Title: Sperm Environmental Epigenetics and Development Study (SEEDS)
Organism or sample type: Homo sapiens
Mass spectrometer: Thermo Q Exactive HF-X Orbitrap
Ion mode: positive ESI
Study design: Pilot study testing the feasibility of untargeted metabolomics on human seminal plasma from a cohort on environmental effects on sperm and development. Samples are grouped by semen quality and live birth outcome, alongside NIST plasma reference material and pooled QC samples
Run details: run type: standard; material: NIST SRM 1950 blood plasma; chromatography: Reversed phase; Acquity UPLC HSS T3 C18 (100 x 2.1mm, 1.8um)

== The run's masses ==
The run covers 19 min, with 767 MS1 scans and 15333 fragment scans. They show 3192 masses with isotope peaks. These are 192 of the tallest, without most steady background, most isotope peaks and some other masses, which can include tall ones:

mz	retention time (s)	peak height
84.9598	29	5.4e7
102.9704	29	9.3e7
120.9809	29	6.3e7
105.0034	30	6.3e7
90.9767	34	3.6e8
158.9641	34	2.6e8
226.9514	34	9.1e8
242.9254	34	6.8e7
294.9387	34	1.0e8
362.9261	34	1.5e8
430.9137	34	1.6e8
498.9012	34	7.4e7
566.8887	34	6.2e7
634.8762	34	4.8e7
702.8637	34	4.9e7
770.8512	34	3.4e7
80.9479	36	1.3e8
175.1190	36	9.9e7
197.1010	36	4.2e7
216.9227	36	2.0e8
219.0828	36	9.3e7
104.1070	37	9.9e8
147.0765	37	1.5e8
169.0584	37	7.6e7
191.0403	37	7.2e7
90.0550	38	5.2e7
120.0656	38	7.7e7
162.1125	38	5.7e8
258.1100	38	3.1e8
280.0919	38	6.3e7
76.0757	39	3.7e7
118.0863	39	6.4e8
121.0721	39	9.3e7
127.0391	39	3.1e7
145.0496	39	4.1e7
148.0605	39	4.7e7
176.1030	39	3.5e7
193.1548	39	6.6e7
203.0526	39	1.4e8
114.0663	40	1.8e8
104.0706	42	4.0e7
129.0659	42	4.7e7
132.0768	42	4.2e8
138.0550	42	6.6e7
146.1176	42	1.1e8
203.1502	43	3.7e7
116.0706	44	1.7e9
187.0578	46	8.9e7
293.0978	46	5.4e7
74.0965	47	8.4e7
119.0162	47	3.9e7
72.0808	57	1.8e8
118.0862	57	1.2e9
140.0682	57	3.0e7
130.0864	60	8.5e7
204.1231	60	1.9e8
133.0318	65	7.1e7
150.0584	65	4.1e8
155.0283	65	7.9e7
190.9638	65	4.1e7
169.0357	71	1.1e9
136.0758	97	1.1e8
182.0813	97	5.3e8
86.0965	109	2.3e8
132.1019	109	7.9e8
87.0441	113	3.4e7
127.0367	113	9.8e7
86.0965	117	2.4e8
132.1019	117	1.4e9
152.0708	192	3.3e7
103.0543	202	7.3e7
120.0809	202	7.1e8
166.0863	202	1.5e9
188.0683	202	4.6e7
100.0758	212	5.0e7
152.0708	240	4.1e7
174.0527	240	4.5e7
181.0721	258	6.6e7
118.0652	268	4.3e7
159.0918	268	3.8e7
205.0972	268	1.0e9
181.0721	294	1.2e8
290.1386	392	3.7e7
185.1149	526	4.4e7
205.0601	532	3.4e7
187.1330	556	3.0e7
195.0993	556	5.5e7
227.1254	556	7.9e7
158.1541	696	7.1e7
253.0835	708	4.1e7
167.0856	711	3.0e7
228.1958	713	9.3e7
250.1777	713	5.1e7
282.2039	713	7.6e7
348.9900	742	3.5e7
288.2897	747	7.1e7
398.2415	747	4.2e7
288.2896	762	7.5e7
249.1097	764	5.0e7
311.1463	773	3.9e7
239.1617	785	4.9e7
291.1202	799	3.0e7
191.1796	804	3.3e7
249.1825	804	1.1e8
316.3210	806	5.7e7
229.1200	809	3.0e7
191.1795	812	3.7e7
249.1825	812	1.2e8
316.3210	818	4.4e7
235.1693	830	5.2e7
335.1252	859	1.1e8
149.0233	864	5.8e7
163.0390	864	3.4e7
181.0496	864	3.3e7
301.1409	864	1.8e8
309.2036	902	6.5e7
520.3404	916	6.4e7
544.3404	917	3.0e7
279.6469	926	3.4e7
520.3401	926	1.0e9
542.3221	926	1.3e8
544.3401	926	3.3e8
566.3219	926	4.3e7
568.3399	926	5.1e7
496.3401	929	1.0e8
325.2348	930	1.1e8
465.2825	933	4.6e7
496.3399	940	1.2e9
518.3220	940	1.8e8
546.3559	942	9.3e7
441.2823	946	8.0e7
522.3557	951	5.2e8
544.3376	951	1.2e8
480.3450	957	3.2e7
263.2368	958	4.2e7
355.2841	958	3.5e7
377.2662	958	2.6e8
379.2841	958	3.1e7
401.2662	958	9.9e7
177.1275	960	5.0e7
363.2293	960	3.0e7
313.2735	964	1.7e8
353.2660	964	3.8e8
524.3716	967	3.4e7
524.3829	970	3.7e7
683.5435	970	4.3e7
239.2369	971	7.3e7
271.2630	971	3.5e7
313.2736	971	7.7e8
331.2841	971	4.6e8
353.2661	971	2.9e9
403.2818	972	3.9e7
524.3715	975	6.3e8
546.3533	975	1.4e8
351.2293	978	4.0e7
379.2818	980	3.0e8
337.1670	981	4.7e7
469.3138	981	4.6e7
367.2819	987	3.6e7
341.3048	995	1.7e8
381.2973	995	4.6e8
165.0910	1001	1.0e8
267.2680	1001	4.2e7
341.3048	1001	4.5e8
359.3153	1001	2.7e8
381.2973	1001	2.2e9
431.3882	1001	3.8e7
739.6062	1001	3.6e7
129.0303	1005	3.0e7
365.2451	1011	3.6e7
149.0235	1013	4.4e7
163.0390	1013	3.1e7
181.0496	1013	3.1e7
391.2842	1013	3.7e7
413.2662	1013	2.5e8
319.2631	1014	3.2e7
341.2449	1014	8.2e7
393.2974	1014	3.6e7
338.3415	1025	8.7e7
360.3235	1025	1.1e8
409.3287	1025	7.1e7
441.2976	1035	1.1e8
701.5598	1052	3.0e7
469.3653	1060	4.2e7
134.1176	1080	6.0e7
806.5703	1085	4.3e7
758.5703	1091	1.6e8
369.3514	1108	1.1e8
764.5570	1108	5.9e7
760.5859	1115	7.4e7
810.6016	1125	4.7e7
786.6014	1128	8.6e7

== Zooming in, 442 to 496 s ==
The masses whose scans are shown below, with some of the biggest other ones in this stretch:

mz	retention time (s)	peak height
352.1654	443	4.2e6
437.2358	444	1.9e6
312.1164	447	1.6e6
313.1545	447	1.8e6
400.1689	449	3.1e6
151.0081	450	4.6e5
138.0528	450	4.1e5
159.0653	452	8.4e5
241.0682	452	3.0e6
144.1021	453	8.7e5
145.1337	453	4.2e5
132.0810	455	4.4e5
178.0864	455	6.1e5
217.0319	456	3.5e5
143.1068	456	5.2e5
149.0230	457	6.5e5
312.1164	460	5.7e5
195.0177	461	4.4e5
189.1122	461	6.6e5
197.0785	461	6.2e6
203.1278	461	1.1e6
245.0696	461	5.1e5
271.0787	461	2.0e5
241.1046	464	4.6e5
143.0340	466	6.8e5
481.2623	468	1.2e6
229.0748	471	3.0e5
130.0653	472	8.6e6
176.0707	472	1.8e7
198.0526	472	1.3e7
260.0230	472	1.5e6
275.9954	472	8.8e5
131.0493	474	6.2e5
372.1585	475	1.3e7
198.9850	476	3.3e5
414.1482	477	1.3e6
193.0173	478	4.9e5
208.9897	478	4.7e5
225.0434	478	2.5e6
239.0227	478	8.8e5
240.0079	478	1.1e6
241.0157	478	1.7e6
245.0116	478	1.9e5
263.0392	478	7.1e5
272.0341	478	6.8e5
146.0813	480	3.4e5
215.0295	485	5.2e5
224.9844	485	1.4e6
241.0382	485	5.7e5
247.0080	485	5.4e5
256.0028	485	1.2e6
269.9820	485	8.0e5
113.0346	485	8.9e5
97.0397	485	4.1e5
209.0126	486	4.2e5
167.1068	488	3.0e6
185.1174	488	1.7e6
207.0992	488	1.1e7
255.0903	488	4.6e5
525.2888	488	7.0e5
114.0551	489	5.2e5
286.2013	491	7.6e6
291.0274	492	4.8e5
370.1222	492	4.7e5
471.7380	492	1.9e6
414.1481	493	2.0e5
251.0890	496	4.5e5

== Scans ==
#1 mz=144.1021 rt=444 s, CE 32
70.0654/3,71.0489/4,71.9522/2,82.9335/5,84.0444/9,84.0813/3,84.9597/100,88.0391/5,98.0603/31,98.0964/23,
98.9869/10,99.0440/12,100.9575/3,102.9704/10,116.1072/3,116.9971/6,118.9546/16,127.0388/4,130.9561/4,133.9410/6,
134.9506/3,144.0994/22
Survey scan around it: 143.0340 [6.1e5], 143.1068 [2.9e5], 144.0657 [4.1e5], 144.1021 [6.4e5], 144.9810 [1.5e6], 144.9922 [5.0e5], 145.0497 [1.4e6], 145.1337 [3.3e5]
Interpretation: Ion formula C7H14NO2+; adduct and structure open. The spectrum may be mixed.

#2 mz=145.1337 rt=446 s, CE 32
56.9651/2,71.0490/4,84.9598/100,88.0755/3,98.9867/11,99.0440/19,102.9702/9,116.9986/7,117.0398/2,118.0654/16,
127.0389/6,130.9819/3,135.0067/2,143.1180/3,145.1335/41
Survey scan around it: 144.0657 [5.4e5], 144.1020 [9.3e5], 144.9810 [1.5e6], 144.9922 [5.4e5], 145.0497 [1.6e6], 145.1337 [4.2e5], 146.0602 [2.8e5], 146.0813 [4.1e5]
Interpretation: Ion formula probably C7H17N2O+. Some main peaks are unassigned, so the spectrum may be mixed. The spectrum may be mixed.

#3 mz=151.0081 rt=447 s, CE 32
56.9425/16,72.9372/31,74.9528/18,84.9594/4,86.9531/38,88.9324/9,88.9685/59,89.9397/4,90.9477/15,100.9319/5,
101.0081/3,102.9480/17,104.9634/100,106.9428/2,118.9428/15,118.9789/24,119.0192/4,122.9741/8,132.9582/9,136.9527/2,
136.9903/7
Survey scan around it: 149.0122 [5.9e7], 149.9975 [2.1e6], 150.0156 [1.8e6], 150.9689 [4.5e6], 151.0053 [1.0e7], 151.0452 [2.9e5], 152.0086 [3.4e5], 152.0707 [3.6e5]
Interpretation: Reads as inorganic or metal-containing ion.

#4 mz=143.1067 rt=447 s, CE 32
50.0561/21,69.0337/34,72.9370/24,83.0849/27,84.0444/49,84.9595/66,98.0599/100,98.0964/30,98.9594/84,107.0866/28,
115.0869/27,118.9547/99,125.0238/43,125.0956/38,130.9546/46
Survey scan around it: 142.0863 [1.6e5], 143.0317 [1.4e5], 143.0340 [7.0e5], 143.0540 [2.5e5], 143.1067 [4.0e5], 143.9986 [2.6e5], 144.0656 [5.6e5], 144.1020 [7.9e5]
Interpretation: Ion formula probably C8H15O2+. This scan alone may not settle the call. The spectrum may be mixed.

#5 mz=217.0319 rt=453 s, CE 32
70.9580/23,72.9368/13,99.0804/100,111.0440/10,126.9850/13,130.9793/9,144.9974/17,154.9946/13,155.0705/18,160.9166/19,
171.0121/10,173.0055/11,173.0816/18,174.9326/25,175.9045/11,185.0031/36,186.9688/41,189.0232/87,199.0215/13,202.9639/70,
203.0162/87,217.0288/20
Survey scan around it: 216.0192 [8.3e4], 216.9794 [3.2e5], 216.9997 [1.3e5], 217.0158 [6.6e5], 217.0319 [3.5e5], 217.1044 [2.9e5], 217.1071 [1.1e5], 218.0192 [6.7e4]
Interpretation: Ion formula probably C6H10NaO7+. This spectrum alone may not be enough to confirm it. The spectrum may be mixed.

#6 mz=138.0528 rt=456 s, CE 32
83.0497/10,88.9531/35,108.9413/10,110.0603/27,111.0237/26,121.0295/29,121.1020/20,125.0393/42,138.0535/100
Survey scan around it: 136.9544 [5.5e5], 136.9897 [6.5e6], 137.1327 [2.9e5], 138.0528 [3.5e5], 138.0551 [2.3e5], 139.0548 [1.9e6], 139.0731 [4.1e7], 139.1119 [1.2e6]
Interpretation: Low-mass fragments fit 83.0497 C5H7O+. The spectrum may be mixed.

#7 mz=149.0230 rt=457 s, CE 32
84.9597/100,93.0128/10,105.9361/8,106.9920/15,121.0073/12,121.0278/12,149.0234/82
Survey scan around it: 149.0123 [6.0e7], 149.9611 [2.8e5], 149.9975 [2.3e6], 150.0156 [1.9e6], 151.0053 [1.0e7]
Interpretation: Reads as inorganic or metal-containing ion. The spectrum may be mixed.

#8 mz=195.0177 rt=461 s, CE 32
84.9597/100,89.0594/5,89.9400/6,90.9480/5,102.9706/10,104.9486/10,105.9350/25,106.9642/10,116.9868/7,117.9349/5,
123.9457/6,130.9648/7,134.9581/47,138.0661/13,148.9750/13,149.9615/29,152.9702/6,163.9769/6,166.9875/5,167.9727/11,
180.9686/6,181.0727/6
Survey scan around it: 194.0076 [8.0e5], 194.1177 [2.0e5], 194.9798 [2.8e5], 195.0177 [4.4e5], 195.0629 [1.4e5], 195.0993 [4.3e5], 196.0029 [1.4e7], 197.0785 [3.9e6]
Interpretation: Reads as inorganic or metal-containing ion. The spectrum may be mixed.

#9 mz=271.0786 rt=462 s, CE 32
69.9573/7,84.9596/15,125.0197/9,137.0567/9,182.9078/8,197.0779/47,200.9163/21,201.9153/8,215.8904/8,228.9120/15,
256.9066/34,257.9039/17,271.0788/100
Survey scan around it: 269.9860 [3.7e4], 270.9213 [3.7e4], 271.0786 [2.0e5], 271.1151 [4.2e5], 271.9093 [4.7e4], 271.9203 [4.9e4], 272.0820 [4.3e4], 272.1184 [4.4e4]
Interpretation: Neutral losses: C2H2O3 to 197.0779. The spectrum may be mixed.

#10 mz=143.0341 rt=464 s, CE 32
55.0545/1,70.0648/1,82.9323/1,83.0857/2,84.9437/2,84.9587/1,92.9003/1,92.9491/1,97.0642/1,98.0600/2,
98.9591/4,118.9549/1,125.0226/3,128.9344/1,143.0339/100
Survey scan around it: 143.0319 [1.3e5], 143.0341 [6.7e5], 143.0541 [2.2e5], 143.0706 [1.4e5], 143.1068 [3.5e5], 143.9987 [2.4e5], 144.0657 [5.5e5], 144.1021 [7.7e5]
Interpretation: Reads as inorganic or metal-containing ion. The spectrum may be mixed.

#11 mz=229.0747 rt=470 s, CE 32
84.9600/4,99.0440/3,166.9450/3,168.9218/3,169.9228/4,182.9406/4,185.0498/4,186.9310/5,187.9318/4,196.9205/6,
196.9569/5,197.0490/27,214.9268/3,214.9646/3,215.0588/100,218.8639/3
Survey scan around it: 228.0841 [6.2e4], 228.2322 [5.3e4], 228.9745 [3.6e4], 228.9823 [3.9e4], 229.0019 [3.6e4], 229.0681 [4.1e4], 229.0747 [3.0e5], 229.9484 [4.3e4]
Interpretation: Reads as metal adduct ion.

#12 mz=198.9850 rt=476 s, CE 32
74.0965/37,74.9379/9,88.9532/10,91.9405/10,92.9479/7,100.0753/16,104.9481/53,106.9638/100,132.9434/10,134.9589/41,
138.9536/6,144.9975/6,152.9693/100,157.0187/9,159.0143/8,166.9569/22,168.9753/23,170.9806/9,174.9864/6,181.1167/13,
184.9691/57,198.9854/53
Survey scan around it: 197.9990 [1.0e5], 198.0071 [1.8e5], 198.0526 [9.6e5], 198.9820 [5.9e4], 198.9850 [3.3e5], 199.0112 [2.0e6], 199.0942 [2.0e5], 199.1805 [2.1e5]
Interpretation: Reads as inorganic or metal-containing ion. The spectrum may be mixed.

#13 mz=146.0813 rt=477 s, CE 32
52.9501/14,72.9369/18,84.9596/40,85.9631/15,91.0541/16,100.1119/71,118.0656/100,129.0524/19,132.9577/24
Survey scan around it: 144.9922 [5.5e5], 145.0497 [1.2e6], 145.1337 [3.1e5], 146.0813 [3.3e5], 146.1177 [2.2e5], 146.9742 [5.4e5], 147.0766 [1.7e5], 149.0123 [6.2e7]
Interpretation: Ion formula probably C6H12NO3+. Some main peaks are unassigned, so the spectrum may be mixed. The spectrum may be mixed.

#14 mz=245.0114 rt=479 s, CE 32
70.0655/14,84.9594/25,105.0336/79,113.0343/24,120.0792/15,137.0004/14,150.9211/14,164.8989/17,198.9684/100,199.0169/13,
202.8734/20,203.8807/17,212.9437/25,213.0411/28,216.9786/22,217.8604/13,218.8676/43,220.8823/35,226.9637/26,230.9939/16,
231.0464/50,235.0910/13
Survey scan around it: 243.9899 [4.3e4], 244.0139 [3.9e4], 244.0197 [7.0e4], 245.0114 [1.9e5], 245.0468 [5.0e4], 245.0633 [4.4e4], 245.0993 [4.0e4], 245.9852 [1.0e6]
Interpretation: Reads as inorganic or metal-containing ion. The spectrum may be mixed.

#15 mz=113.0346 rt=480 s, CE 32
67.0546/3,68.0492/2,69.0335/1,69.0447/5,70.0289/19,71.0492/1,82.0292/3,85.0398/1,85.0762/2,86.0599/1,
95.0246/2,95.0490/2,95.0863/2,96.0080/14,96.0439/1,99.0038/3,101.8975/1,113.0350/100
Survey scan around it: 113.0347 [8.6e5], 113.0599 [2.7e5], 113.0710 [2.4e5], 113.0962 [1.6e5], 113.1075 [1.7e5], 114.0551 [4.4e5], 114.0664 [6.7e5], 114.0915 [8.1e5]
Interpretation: Tentative: Uracil (C4H4N2O2, [M+H]+), O=c1cc[nH]c(=O)[nH]1, or a close isomer. Compound class: Organoheterocyclic compounds / Diazines.
Annotated peaks:
113.0350: precursor
96.0080: C4H2NO2+ loss of NH3
95.0246: C4H3N2O+ loss of H2O
70.0289: C3H4NO+ loss of HNCO
69.0447: C3H5N2+ loss of CO2

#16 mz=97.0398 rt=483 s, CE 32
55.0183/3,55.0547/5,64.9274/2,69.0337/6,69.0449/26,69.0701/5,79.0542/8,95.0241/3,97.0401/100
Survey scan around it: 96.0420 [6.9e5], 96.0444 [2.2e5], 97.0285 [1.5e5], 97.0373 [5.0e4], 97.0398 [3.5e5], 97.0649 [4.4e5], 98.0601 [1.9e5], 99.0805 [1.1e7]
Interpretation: Ion C4H5N2O+, likely [M+H]+ of C4H4N2O; structure open.
Annotated peaks:
97.0401: precursor
69.0449: C3H5N2+ loss of CO
55.0183: C3H3O+ loss of CH2N2
Possible structures for C4H4N2O [M+H]+ (probability):
1H-imidazole-5-carbaldehyde, O=Cc1cnc[nH]1: 0.46
none of these: 0.54

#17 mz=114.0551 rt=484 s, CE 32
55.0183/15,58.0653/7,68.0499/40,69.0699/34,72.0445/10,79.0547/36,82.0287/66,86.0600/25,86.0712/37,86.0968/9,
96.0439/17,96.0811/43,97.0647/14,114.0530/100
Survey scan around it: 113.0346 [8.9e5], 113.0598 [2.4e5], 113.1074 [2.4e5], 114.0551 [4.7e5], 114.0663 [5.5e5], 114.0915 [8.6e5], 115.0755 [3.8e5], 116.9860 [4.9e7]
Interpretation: Ion C5H8NO2+, likely [M+H]+ of C5H7NO2; structure open.
Annotated peaks:
96.0439: C5H6NO+ loss of H2O
86.0600: C4H8NO+ loss of CO
82.0287: C4H4NO+ loss of CH4O
72.0445: C3H6NO+ loss of C2H2O
68.0499: C4H6N+ loss of CH2O2
58.0653: C3H8N+ loss of C2O2
55.0183: C3H3O+ loss of C2H5NO
Possible structures for C5H7NO2 [M+H]+ (probability):
N-Methylsuccinimide, CN1C(=O)CCC1=O: 0.12
none of these: 0.88

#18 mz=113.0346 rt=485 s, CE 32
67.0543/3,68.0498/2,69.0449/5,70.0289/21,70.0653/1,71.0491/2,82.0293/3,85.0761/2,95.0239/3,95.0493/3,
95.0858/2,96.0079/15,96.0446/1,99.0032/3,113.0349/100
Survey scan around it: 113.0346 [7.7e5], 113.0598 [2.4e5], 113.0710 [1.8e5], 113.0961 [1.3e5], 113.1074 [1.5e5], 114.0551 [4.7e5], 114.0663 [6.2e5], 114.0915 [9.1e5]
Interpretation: Ion C4H5N2O2+, likely [M+H]+ of C4H4N2O2; structure open. Class: Diazines.
Annotated peaks:
113.0349: precursor
96.0079: C4H2NO2+ loss of NH3
95.0239: C4H3N2O+ loss of H2O
70.0289: C3H4NO+ loss of HNCO
69.0449: C3H5N2+ loss of CO2
Possible structures for C4H4N2O2 [M+H]+ (probability):
Uracil, O=c1cc[nH]c(=O)[nH]1: 0.48
none of these: 0.52

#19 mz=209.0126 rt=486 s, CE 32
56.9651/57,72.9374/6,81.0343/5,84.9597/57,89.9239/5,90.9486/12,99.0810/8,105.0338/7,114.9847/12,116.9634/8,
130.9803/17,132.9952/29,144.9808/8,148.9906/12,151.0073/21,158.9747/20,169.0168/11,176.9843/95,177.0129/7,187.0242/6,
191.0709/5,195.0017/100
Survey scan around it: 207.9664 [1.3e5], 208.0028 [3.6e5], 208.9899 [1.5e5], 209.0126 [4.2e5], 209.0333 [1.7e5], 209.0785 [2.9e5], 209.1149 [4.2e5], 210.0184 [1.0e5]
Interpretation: Unknown. The spectrum may be mixed.

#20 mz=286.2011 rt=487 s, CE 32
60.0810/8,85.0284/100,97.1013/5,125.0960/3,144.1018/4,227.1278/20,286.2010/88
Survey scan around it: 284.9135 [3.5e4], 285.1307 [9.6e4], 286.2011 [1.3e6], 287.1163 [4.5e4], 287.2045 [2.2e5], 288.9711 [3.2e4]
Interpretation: Ion formula C15H28NO4+; adduct and structure open. Class: Fatty Acyls.
Annotated peaks:
286.2010: precursor
227.1278: C12H19O4+ loss of C3H9N
97.1013: C7H13+ loss of C8H15NO4
85.0284: C4H5O2+
60.0810: C3H10N+

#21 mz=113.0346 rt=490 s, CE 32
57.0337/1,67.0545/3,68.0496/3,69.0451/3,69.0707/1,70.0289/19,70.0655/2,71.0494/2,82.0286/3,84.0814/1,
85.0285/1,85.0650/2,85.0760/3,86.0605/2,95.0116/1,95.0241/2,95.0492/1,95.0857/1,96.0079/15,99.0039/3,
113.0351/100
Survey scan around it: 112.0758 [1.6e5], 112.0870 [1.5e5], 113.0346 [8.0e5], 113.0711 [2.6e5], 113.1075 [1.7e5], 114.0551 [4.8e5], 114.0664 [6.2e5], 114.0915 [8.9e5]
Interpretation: Ion C4H5N2O2+, likely [M+H]+ of C4H4N2O2; structure open. Class: Diazines.
Annotated peaks:
113.0351: precursor
96.0079: C4H2NO2+ loss of NH3
95.0241: C4H3N2O+ loss of H2O
70.0289: C3H4NO+ loss of HNCO
69.0451: C3H5N2+ loss of CO2
57.0337: C3H5O+ loss of CN2O
Possible structures for C4H4N2O2 [M+H]+ (probability):
Uracil, O=c1cc[nH]c(=O)[nH]1: 0.47
none of these: 0.53

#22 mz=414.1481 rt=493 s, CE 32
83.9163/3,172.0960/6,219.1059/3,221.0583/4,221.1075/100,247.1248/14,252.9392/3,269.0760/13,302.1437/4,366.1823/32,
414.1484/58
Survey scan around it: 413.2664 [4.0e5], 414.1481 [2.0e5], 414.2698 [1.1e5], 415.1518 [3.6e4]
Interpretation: Ion C21H24N3O4S+, likely [M+H]+ of C21H23N3O4S; structure open. Class: Benzothiazepines.
Annotated peaks:
414.1484: precursor
366.1823: C21H24N3O3+ loss of OS
221.1075: C15H13N2+ loss of C6H11NO4S
172.0960: C8H14NO3+
Possible structures for C21H23N3O4S [M+H]+ (probability):
O=C(O)COCCN1CCN(C2=Nc3ccccc3S(=O)c3ccccc32)CC1 (in silico): 0.20
none of these: 0.80

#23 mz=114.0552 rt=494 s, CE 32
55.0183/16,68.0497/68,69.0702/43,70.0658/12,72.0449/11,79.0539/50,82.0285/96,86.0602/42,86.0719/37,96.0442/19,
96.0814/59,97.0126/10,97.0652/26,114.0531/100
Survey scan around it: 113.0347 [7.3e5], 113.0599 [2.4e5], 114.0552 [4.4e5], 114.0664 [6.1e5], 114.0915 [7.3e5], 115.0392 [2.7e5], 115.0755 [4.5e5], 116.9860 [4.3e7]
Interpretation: Ion C5H8NO2+, likely [M+H]+ of C5H7NO2; structure open.
Annotated peaks:
96.0442: C5H6NO+ loss of H2O
86.0602: C4H8NO+ loss of CO
82.0285: C4H4NO+ loss of CH4O
72.0449: C3H6NO+ loss of C2H2O
70.0658: C4H8N+ loss of CO2
68.0497: C4H6N+ loss of CH2O2
55.0183: C3H3O+ loss of C2H5NO
Possible structures for C5H7NO2 [M+H]+ (probability):
N-Methylsuccinimide, CN1C(=O)CCC1=O: 0.12
none of these: 0.88

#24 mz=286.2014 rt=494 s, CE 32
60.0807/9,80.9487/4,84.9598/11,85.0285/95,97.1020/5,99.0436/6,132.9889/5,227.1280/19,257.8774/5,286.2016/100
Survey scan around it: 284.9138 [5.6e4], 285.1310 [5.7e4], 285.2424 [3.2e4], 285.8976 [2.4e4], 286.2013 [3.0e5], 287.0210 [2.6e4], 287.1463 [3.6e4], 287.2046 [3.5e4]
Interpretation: Lipid: CAR 8:1 (C15H27NO4, [M+H]+). Double-bond position and branching are not determined.
Annotated peaks:
286.2016: precursor
227.1280: C12H19O4+ loss of C3H9N
99.0436: C5H7O2+ loss of C10H21NO2
97.1020: C7H13+ loss of C8H15NO4
85.0285: C4H5O2+
60.0807: C3H10N+

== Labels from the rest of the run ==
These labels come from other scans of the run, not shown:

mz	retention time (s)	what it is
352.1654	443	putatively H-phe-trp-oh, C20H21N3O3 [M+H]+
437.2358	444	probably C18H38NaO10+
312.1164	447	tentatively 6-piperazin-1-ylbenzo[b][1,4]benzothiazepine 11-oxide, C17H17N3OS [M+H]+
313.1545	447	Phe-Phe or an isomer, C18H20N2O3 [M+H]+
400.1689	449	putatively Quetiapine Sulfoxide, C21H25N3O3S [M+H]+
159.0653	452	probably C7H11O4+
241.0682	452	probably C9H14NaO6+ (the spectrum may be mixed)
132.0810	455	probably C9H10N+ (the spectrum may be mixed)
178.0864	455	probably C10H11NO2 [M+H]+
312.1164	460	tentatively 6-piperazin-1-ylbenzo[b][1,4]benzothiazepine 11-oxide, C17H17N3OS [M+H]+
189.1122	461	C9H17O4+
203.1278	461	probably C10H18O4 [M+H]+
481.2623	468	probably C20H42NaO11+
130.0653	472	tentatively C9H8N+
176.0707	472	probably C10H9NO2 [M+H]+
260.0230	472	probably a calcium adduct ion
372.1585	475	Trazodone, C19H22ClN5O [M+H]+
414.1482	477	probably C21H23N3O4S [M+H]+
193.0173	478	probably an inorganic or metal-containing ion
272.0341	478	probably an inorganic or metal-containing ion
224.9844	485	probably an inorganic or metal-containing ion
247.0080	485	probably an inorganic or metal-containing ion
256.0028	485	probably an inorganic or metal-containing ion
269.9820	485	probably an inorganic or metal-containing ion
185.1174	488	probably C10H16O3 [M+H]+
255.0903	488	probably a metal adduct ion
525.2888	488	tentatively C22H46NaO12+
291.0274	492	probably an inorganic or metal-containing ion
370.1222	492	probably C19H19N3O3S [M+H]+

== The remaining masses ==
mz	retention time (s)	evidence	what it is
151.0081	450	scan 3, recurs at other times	probably an inorganic or metal-containing ion (perhaps background, or a peak's tail)
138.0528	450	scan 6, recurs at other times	unknown (perhaps background, or a peak's tail)
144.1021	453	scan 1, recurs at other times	probably C7H14NO2+ (the spectrum may be mixed) (perhaps background, or a peak's tail)
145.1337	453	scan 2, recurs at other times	tentatively C7H17N2O+ (the spectrum may be mixed) (perhaps background, or a peak's tail)
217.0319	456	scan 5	tentatively C6H10NaO7+ (the spectrum may be mixed)
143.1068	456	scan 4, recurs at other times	tentatively C8H15O2+ (the spectrum may be mixed) (perhaps background, or a peak's tail)
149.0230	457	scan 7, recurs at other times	probably an inorganic or metal-containing ion (perhaps background, or a peak's tail)
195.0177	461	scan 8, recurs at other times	probably an inorganic or metal-containing ion (perhaps background, or a peak's tail)
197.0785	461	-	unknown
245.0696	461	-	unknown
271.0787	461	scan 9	unknown
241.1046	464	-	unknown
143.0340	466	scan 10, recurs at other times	probably an inorganic or metal-containing ion (perhaps background, or a peak's tail)
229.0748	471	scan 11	probably a metal adduct ion
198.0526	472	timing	probably [M+Na]+ of the molecule that gives 176.0707 (C10H9NO2)
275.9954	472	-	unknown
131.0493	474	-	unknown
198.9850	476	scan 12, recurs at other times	probably an inorganic or metal-containing ion (perhaps background, or a peak's tail)
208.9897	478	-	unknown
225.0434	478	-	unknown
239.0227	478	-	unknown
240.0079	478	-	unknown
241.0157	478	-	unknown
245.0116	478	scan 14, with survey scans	probably an isotope peak of 243.0162
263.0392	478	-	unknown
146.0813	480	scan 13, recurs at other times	tentatively C6H12NO3+ (the spectrum may be mixed) (perhaps background, or a peak's tail)
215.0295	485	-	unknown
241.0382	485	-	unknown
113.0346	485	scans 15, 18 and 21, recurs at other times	tentatively Uracil or an isomer, C4H4N2O2 [M+H]+ (perhaps background, or a peak's tail)
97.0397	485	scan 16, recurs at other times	probably C4H4N2O [M+H]+ (perhaps background, or a peak's tail)
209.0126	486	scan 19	unknown
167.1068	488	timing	probably [M+H-H2O]+ of the molecule that gives 185.1174 (C10H16O3)
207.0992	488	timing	probably [M+Na]+ of the molecule that gives 185.1174 (C10H16O3)
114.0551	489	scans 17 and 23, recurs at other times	probably C5H7NO2 [M+H]+ (perhaps background, or a peak's tail)
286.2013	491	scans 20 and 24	CAR 8:1, C15H27NO4 [M+H]+
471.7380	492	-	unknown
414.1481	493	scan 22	probably C21H23N3O4S [M+H]+
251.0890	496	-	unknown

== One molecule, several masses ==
- At 472 s, 2 masses probably come from one molecule, C10H9NO2: 176.0707 [M+H]+ and 198.0526 [M+Na]+.
- At 488 s, 3 masses probably come from one molecule, C10H16O3: 185.1174 [M+H]+, 207.0992 [M+Na]+ and 167.1068 [M+H-H2O]+.